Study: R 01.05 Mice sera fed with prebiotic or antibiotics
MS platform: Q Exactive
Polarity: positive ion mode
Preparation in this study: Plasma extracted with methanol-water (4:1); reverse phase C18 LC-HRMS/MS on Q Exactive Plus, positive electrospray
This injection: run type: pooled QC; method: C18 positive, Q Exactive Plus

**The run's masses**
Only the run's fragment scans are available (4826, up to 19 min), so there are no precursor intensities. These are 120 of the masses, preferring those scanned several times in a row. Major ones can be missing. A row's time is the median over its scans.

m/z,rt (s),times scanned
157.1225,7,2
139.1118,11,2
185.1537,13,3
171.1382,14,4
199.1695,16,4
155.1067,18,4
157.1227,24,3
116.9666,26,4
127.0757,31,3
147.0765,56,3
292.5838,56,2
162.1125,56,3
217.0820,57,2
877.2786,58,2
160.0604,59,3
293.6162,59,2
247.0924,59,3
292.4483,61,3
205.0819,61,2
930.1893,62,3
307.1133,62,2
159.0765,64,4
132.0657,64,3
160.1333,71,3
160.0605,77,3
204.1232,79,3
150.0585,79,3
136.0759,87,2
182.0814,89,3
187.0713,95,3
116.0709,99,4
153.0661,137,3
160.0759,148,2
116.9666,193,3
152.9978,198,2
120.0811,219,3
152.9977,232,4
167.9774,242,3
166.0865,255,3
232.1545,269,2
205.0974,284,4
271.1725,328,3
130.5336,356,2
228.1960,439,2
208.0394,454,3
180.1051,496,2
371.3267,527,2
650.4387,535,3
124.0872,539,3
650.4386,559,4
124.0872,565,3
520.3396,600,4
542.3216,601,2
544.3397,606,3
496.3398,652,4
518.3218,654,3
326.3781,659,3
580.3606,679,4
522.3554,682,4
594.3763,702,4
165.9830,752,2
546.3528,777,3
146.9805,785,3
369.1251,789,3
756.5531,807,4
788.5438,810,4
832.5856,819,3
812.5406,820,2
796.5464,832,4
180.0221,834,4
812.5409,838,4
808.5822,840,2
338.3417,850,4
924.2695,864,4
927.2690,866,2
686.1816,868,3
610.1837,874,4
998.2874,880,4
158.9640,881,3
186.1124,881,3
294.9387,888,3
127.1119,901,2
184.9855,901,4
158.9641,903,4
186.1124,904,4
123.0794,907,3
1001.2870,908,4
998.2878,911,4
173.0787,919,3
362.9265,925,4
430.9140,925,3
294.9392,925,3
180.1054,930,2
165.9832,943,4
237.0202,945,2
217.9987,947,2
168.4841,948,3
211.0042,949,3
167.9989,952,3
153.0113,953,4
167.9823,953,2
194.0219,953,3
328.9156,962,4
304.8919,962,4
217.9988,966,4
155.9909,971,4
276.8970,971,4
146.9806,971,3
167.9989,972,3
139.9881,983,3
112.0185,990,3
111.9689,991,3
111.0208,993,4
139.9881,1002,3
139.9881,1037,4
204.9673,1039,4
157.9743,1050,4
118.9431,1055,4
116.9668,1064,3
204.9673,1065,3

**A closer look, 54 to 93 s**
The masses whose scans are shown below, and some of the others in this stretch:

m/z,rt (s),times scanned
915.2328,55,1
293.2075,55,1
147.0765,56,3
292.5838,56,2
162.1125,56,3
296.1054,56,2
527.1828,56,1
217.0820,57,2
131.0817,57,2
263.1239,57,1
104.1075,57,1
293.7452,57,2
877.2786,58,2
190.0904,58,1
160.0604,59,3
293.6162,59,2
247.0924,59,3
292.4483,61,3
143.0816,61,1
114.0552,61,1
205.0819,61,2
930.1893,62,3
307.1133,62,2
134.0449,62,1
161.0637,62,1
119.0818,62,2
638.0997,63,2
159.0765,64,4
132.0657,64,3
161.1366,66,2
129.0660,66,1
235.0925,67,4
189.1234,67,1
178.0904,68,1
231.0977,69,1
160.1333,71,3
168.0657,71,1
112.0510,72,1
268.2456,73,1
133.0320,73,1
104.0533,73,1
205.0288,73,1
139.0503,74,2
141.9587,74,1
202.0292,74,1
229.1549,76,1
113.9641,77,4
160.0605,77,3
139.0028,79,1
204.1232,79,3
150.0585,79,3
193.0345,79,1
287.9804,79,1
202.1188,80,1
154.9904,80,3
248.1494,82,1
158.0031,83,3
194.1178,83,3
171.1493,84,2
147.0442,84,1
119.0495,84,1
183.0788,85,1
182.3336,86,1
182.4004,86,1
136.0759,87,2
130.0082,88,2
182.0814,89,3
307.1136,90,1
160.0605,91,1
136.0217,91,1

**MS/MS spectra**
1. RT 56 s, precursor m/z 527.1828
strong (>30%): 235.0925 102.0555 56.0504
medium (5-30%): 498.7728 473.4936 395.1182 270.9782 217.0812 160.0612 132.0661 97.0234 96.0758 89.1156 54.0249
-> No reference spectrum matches. Formula: undetermined.

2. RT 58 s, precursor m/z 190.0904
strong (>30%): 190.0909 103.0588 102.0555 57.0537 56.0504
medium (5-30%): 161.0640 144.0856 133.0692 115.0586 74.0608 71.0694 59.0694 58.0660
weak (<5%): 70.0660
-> The ion is C7H13N2O4+. Class: Carboxylic acids and derivatives. The selected precursor is its M+1 isotope peak.

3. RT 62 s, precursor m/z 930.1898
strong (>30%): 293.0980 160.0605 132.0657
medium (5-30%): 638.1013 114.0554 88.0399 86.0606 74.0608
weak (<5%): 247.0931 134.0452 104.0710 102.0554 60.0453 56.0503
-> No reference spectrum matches. Formula: undetermined.

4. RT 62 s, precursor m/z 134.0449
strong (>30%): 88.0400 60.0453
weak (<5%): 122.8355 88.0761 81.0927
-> [M+H]+ of C4H7NO4, probably Iminodiacetic acid, O=C(O)CNCC(=O)O. Class: Carboxylic acids and derivatives.
Ranked candidates for C4H7NO4 [M+H]+: Iminodiacetic acid, O=C(O)CNCC(=O)O 0.78 | other 0.22
Peak formulas, by exact mass: 60.0453 = C2H6NO+ (loss of C2H2O3) | 88.0400 = C3H6NO2+ (loss of CH2O2)

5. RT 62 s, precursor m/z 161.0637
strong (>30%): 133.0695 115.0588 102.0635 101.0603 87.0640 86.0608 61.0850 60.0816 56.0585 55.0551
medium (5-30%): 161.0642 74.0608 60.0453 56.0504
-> The ion is C6H10NO4+. The selected precursor is its M+1 isotope peak.

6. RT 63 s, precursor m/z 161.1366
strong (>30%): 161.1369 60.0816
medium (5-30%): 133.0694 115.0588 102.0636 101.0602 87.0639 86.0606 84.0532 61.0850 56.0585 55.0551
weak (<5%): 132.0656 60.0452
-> The ion is C8H18NO2+. The selected precursor is its M+1 isotope peak.

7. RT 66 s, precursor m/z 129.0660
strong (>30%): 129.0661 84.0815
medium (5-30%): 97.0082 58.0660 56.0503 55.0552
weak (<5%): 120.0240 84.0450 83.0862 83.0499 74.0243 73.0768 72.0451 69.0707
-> The ion is C5H9N2O2+. Much of the strong signal is not assigned to this ion.

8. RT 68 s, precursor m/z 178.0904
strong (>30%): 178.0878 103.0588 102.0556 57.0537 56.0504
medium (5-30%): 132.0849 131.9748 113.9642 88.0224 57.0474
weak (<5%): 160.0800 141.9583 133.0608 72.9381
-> The ion is C6H13N2O4+. The selected precursor is its M+1 isotope peak.

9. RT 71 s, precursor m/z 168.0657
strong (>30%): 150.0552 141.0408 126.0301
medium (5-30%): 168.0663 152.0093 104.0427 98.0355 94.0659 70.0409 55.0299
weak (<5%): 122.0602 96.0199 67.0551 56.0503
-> Likely formula C8H9NO3 ([M+H]+, ion C8H10NO3+).

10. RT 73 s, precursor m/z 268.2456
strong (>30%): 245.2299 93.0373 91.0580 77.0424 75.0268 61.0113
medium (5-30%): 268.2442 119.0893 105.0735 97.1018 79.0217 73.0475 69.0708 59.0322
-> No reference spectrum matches. Formula: undetermined.

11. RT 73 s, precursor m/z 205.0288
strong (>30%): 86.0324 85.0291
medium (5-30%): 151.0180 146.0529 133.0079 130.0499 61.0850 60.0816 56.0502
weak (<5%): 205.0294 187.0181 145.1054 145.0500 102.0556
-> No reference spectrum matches. Formula: undetermined.

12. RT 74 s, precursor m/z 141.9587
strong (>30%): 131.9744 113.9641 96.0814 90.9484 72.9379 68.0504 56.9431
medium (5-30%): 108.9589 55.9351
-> Reads as inorganic or metal-containing ion.

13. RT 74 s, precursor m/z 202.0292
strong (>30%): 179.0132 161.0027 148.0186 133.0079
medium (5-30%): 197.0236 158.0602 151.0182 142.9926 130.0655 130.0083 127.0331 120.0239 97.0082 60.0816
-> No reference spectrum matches. Formula: undetermined.

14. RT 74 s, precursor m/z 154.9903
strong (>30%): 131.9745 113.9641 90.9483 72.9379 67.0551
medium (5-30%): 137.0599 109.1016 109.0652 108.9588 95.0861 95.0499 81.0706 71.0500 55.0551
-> Reads as iron adduct ion (FeC4H7N2O+).

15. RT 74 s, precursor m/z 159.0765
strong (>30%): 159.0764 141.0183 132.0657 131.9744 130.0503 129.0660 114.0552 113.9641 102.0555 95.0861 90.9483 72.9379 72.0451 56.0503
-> Best ion formula, uncertain: C6H11N2O3+.
Peak formulas, by exact mass: 56.0503 = C3H6N+ | 72.0451 = C3H6NO+ (loss of C3H5NO2) | 102.0555 = C4H8NO2+ (loss of C2H3NO) | 114.0552 = C5H8NO2+ (loss of CH3NO) | 129.0660 = C5H9N2O2+ (loss of CH2O) | 130.0503 = C5H8NO3+ (loss of CH3N) | 132.0657 = C5H10NO3+ (loss of HCN) | 159.0764 = precursor

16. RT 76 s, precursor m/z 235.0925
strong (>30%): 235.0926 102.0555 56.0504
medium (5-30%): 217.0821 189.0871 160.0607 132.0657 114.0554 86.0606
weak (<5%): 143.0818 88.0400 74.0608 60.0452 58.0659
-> [M+H]+ of C8H14N2O6, probably Ethylenediaminetriacetic acid, O=C(O)CNCCN(CC(=O)O)CC(=O)O. Class: Carboxylic acids and derivatives.
Ranked candidates for C8H14N2O6 [M+H]+: Ethylenediaminetriacetic acid, O=C(O)CNCCN(CC(=O)O)CC(=O)O 0.71 | other 0.29
Peak formulas, by exact mass: 56.0504 = C3H6N+ | 74.0608 = C3H8NO+ | 86.0606 = C4H8NO+ | 88.0400 = C3H6NO2+ | 102.0555 = C4H8NO2+ | 114.0554 = C5H8NO2+ | 132.0657 = C5H10NO3+ | 160.0607 = C6H10NO4+ (loss of C2H5NO2) | 189.0871 = C7H13N2O4+ (loss of CH2O2) | 217.0821 = C8H13N2O5+ (loss of H2O) | 235.0926 = precursor

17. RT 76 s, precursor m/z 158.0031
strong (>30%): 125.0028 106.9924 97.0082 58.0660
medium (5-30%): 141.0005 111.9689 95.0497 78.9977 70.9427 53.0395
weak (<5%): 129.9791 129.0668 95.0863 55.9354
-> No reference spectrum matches. Formula: undetermined.

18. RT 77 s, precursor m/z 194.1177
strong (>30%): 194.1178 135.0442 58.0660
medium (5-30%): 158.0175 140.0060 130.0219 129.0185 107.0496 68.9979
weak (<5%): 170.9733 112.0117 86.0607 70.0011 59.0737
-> Best ion formula, uncertain: C11H16NO2+. This spectrum alone may not be enough to confirm it.
Peak formulas, by exact mass: 58.0660 = C3H8N+ | 68.9979 = C3HO2+ | 86.0607 = C4H8NO+ | 107.0496 = C7H7O+ (loss of C4H9NO) | 135.0442 = C8H7O2+ (loss of C3H9N) | 194.1178 = precursor

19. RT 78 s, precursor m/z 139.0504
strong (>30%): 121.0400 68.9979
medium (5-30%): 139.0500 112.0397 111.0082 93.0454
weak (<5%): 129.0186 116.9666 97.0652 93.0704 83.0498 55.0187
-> Tentatively Urocanic acid, O=C(O)C=Cc1cnc[nH]1 (C6H6N2O2, [M+H]+).
Ranked candidates for C6H6N2O2 [M+H]+: Urocanic acid, O=C(O)C=Cc1cnc[nH]1 0.68 | 2-(1H-pyrimidin-6-ylidene)acetic acid, O=C(O)C=C1C=CN=CN1 0.08 | other 0.24
Peak formulas, by exact mass: 68.9979 = C3HO2+ (loss of C3H6N2) | 93.0454 = C5H5N2+ (loss of CH2O2) | 112.0397 = C5H6NO2+ (loss of HCN) | 121.0400 = C6H5N2O+ (loss of H2O) | 139.0500 = precursor

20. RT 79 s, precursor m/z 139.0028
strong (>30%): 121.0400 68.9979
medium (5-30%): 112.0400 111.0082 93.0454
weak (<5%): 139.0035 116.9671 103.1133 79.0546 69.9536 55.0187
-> Best ion formula, uncertain: C6H3O4+. Possibly formed in the source. Much of the strong signal is not assigned to this ion.

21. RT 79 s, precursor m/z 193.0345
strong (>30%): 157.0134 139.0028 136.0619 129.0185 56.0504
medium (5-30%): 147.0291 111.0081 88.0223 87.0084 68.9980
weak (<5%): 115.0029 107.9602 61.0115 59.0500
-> [M+H]+ of C6H8O7, probably Citric acid, O=C(O)CC(O)(CC(=O)O)C(=O)O. Class: Carboxylic acids and derivatives.
Ranked candidates for C6H8O7 [M+H]+: Citric acid, O=C(O)CC(O)(CC(=O)O)C(=O)O 0.72 | 2-[(3R)-3,5,5-trihydroxy-2-oxooxolan-3-yl]acetic acid, O=C(O)CC1(O)CC(O)(O)OC1=O 0.09 | 2-(dioxiran-3-ylmethyl)-2-hydroxybutanedioic acid, O=C(O)CC(O)(CC1OO1)C(=O)O 0.09 | other 0.10
Peak formulas, by exact mass: 59.0500 = C3H7O+ | 68.9980 = C3HO2+ | 87.0084 = C3H3O3+ | 111.0081 = C5H3O3+ | 115.0029 = C4H3O4+ (loss of C2H6O3) | 129.0185 = C5H5O4+ (loss of CH2O2 + H2O) | 147.0291 = C5H7O5+ (loss of CH2O2) | 157.0134 = C6H5O5+ (loss of 2 H2O)

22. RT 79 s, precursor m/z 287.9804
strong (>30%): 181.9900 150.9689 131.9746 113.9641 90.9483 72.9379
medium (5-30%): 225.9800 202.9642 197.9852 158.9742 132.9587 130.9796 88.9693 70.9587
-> Reads as inorganic or metal-containing ion.

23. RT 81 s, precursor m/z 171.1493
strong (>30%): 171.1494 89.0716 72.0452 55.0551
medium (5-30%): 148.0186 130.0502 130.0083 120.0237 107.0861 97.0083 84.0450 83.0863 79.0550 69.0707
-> Likely formula C9H18N2O ([M+H]+, ion C9H19N2O+).
Ranked candidates for C9H18N2O [M+H]+: 3-Cyclohexyl-1,1-dimethylurea, CN(C)C(=O)NC1CCCCC1 0.37 | other 0.63
Peak formulas, by exact mass: 55.0551 = C4H7+ | 69.0707 = C5H9+ | 72.0452 = C3H6NO+ (loss of C6H13N) | 79.0550 = C6H7+ | 83.0863 = C6H11+ (loss of C3H8N2O) | 84.0450 = C4H6NO+ (loss of C5H13N) | 89.0716 = C3H9N2O+ (loss of C6H10) | 107.0861 = C8H11+ | 171.1494 = precursor

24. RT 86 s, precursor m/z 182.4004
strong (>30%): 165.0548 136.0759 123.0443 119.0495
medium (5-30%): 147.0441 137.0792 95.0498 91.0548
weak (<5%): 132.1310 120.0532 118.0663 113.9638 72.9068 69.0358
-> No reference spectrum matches. Formula: undetermined.

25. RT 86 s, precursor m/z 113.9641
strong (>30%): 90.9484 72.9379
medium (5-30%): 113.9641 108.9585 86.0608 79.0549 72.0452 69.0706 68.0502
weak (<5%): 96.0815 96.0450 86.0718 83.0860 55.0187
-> Reads as iron adduct ion (FeC2H4NO+).

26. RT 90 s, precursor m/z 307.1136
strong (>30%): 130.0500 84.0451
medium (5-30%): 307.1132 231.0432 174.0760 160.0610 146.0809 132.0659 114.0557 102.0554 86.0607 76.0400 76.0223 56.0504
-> Likely formula C11H18N2O8 ([M+H]+, ion C11H19N2O8+).
Ranked candidates for C11H18N2O8 [M+H]+: CC(CN(CC(=O)O)CC(=O)O)N(CC(=O)O)CC(=O)O 0.20 | CC(C(=O)O)N(CCN(CC(=O)O)CC(=O)O)CC(=O)O 0.04 | other 0.76
Peak formulas, by exact mass: 56.0504 = C3H6N+ | 76.0400 = C2H6NO2+ | 84.0451 = C4H6NO+ | 86.0607 = C4H8NO+ | 102.0554 = C4H8NO2+ | 114.0557 = C5H8NO2+ | 130.0500 = C5H8NO3+ | 132.0659 = C5H10NO3+ | 146.0809 = C6H12NO3+ | 160.0610 = C6H10NO4+ | 174.0760 = C7H12NO4+ | 307.1132 = precursor

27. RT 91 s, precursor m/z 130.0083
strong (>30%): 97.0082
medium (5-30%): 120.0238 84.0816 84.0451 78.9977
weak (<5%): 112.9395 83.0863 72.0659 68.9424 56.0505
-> Reads as aluminium adduct ion (AlC3H5NO3+).

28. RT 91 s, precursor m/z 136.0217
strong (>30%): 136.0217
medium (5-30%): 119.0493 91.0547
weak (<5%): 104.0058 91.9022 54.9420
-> Best ion formula, uncertain: C7H6NS+.

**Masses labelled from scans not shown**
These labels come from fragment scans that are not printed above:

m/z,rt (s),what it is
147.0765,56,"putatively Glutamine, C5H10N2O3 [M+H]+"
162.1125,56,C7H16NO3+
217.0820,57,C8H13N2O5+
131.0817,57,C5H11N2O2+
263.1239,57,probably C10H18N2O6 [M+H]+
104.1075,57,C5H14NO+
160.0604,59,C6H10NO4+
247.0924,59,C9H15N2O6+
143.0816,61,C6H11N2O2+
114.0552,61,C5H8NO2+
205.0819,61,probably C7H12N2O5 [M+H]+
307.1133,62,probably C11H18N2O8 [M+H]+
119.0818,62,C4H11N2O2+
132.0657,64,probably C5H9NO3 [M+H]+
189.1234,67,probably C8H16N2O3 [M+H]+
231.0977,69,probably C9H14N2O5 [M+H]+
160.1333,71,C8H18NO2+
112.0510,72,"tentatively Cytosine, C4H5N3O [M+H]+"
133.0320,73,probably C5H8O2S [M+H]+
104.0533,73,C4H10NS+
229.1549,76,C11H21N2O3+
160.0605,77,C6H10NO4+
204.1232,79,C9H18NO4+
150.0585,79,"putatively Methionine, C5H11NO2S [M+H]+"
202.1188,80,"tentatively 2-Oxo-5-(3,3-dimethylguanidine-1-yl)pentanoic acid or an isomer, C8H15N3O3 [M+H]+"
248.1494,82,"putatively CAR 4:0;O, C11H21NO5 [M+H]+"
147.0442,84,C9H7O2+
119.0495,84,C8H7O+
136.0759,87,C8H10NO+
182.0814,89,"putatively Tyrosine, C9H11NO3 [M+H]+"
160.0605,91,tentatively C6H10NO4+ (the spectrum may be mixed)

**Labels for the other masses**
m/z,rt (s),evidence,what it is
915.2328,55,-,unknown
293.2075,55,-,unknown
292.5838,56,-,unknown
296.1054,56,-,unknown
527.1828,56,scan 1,unknown
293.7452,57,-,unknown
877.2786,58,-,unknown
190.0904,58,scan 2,perhaps an isotope peak of C7H13N2O4+
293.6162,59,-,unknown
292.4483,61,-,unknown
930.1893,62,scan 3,unknown
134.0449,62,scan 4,"likely Iminodiacetic acid, C4H7NO4 [M+H]+"
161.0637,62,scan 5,perhaps an isotope peak of C6H10NO4+
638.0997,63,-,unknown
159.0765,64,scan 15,tentatively C6H11N2O3+
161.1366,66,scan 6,perhaps an isotope peak of C8H18NO2+
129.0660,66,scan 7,probably C5H9N2O2+ (the spectrum may be mixed)
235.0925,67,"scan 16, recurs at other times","likely Ethylenediaminetriacetic acid, C8H14N2O6 [M+H]+ (perhaps background, or a peak's tail)"
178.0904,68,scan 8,perhaps an isotope peak of C6H13N2O4+
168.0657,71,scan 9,probably C8H9NO3 [M+H]+
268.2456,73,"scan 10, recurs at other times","unknown (perhaps background, or a peak's tail)"
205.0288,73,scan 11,unknown
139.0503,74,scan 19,"tentatively Urocanic acid, C6H6N2O2 [M+H]+"
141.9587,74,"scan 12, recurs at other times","probably an inorganic or metal-containing ion (perhaps background, or a peak's tail)"
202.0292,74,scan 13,unknown
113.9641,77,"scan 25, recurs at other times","probably an iron adduct ion (perhaps background, or a peak's tail)"
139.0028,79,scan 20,tentatively C6H3O4+ (the spectrum may be mixed)
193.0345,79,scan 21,"likely Citric acid, C6H8O7 [M+H]+"
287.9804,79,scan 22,probably an inorganic or metal-containing ion
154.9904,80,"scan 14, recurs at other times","probably an iron adduct ion (perhaps background, or a peak's tail)"
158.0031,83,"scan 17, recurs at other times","unknown (perhaps background, or a peak's tail)"
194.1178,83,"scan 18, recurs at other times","tentatively C11H16NO2+ (perhaps background, or a peak's tail)"
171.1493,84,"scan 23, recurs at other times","probably C9H18N2O [M+H]+ (perhaps background, or a peak's tail)"
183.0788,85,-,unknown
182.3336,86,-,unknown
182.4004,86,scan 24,unknown
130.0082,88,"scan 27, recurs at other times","probably an aluminium adduct ion (perhaps background, or a peak's tail)"
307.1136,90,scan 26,probably C11H18N2O8 [M+H]+
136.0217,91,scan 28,tentatively C7H6NS+